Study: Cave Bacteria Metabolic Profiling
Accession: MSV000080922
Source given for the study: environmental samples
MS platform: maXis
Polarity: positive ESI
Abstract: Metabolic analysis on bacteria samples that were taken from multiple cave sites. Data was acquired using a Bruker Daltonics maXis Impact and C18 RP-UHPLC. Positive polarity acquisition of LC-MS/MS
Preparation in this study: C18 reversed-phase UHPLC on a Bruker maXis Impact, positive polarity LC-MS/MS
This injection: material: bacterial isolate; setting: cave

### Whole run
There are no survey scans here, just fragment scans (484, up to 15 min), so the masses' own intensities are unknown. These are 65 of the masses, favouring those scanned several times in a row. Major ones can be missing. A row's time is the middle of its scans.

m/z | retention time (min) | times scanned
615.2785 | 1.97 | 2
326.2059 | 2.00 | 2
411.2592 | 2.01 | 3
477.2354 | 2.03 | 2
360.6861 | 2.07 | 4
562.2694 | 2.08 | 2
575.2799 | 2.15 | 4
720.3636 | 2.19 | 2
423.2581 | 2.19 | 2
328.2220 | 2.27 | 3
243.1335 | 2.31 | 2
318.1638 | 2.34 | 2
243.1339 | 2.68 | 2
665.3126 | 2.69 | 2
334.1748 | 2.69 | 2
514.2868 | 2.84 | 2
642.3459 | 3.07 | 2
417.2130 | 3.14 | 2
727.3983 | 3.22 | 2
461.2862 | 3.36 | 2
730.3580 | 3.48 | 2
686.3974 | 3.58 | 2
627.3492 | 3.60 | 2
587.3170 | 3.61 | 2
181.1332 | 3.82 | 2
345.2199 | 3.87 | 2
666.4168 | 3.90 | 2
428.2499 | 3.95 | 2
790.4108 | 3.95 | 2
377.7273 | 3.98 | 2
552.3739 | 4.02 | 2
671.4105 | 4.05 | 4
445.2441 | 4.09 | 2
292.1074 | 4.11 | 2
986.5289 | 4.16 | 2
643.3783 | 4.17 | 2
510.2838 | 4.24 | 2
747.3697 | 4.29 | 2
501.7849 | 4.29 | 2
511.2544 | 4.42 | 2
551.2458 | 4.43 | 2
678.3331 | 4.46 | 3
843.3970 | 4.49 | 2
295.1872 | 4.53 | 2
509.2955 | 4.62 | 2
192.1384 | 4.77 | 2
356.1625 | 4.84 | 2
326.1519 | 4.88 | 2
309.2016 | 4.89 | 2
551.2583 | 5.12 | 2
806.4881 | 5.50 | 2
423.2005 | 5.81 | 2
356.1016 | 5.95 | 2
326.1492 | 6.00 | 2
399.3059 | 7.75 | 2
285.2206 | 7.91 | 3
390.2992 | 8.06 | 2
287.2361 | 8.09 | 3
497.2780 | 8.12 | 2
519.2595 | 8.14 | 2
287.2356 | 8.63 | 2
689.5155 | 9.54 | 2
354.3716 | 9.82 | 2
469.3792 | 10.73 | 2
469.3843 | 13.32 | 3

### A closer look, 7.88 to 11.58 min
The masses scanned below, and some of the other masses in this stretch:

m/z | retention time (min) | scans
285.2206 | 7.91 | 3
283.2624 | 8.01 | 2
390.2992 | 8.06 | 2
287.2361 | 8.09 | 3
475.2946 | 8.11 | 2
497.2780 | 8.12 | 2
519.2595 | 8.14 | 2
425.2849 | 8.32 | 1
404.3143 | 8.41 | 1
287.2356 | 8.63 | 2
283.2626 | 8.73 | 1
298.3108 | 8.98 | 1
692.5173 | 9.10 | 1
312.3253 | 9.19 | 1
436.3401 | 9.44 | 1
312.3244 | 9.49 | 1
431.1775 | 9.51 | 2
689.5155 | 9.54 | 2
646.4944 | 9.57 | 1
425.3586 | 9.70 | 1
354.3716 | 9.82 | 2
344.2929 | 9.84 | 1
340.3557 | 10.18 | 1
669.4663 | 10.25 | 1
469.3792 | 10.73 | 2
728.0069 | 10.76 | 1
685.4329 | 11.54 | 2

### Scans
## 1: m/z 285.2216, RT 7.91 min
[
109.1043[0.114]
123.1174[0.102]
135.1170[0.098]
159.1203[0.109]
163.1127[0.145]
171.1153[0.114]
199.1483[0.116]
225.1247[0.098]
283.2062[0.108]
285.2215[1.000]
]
Fragment formulas: 199.1483 C15H19+, 163.1127 C11H15O+. Best ion formula, uncertain: C20H29O+.

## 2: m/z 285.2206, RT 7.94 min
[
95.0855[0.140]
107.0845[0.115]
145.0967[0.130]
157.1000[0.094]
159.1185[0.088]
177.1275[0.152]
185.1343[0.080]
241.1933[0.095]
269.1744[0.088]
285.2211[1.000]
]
Peaks explained: 241.1933 C18H25+, 177.1275 C12H17O+, 107.0845 C8H11+, 95.0855 C7H11+. Best ion formula, uncertain: C20H29O+.

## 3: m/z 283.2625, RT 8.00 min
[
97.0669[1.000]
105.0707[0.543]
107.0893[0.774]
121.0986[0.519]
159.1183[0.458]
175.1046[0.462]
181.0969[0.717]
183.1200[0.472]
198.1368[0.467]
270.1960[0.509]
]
Best ion formula, uncertain: C18H35O2+. Some main peaks are unassigned, so the spectrum may be mixed.

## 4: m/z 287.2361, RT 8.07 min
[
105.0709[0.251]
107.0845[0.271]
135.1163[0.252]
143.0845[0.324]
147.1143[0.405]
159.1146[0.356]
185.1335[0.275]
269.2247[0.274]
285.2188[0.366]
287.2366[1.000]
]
Losses from the precursor: H2O to 269.2247. Peaks explained: 269.2247 C20H29+, 185.1335 C14H17+, 143.0845 C11H11+, 135.1163 C10H15+, 107.0845 C8H11+, 105.0709 C8H9+. Ion formula C20H31O+; adduct and structure open.

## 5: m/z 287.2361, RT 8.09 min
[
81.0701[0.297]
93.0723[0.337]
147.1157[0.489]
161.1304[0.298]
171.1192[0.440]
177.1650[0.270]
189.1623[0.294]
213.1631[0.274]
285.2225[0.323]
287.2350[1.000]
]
Fragments: 213.1631 C16H21+, 189.1623 C14H21+, 177.1650 C13H21+, 147.1157 C11H15+, 81.0701 C6H9+. Ion formula C20H31O+; adduct and structure open.

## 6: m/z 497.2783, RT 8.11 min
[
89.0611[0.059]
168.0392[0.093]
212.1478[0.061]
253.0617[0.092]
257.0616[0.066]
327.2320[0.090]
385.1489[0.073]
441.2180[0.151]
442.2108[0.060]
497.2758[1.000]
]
Losses from the precursor: C4H8 to 441.2180. Ion formula C28H43NaO4P+; adduct and structure open. This ion alone may not settle the call.

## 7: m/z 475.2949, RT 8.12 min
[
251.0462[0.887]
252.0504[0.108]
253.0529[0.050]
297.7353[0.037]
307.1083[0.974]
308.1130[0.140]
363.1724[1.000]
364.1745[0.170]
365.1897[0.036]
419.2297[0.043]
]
Peaks explained: 363.1724 C20H28O4P+, 307.1083 C16H20O4P+, 251.0462 C12H12O4P+. [M+H]+ of C28H43O4P; best candidate, uncertain: bis(2,4-ditert-butylphenyl) hydrogen phosphate, CC(C)(C)c1ccc(OP(=O)(O)Oc2ccc(C(C)(C)C)cc2C(C)(C)C)c(C(C)(C)C)c1. Class: Organic phosphoric acids and derivatives.
Candidates for C28H43O4P [M+H]+, with the chance of each: bis(2,4-ditert-butylphenyl) hydrogen phosphate, CC(C)(C)c1ccc(OP(=O)(O)Oc2ccc(C(C)(C)C)cc2C(C)(C)C)c(C(C)(C)C)c1 (0.55); other (0.45)

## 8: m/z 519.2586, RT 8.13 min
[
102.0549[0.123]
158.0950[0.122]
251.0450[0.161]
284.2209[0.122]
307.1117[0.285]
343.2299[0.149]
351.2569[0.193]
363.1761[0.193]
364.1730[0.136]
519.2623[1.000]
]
Elutes with scan 7, and the two masses fit one molecule, C28H43O4P, as [M+H]+ there and [M+2Na-H]+ here. From this scan alone: Losses from the precursor: C6H8O6 to 343.2299. By mass alone: 102.0549 C4H8NO2+. No confident formula. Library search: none.

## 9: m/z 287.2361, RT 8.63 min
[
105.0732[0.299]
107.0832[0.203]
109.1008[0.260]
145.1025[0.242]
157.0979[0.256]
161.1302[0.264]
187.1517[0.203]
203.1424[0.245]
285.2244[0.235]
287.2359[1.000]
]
Assigned product ions: 203.1424 C14H19O+, 145.1025 C11H13+, 109.1008 C8H13+. Ion formula C20H31O+; adduct and structure open.

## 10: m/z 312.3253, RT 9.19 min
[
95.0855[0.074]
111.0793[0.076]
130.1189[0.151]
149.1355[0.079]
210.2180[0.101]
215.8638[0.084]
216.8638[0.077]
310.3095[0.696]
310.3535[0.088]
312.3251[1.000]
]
Ranked ion formulas (unconfirmed): C20H42NO+ 0.20. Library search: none.

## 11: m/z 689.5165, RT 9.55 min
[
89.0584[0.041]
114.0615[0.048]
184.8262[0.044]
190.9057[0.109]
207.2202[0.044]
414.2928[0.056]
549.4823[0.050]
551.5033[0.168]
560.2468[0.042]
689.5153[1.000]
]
Best ion formula, uncertain: C38H74O8P+. A better scan would help confirm this.

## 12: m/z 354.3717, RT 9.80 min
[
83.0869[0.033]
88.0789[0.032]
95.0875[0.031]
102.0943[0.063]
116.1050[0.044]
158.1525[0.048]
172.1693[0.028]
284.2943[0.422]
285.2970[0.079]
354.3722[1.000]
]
Fragment formulas: 284.2943 C18H38NO+, 158.1525 C9H20NO+, 83.0869 C6H11+. Likely formula C23H47NO ([M+H]+, ion C23H48NO+). Class: Fatty Acyls.
Candidates for C23H47NO [M+H]+, with the chance of each: amylamine-C18:0, CCCCCCCCCCCCCCCCCC(=O)NCCCCC (0.14); N-(3-methylbutyl)octadecanamide, CCCCCCCCCCCCCCCCCC(=O)NCCC(C)C (0.10); other (0.76)

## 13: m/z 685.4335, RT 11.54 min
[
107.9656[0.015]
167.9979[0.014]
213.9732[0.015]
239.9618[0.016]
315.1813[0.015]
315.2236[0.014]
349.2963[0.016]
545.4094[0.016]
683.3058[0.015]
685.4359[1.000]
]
Best ion formula, uncertain: C42H63NaO4P+. This ion alone may not settle the call.

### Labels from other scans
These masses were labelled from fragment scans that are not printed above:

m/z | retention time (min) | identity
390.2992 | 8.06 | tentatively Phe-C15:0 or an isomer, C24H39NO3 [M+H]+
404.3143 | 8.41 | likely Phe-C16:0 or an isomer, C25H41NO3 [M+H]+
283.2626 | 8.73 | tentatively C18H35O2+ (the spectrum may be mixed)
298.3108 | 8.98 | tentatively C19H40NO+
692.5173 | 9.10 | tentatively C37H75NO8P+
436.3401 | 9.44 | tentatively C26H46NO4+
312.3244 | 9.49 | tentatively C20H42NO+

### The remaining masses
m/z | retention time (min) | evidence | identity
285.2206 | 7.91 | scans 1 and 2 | tentatively C20H29O+
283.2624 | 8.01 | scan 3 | tentatively C18H35O2+ (the spectrum may be mixed)
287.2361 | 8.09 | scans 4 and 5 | C20H31O+
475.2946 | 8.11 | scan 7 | tentatively bis(2,4-ditert-butylphenyl) hydrogen phosphate, C28H43O4P [M+H]+, usually a lab contaminant
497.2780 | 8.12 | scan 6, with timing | probably [M+Na]+ of the molecule that gives 475.2946 (C28H43O4P), usually a lab contaminant
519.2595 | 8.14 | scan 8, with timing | probably [M+2Na-H]+ of the molecule that gives 475.2946 (C28H43O4P), usually a lab contaminant
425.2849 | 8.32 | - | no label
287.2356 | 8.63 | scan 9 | C20H31O+
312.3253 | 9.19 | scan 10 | no label
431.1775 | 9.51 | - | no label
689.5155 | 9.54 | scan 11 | tentatively C38H74O8P+
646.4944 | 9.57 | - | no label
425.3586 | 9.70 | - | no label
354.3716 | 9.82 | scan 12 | probably C23H47NO [M+H]+
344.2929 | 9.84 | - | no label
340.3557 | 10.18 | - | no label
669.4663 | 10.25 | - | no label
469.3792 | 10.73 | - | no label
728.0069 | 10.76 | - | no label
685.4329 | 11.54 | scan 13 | tentatively C42H63NaO4P+

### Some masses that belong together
- At 8.11 min, 3 masses probably come from one molecule, tentatively bis(2,4-ditert-butylphenyl) hydrogen phosphate (C28H43O4P), usually a lab contaminant: 475.2946 [M+H]+, 497.2780 [M+Na]+ and 519.2595 [M+2Na-H]+.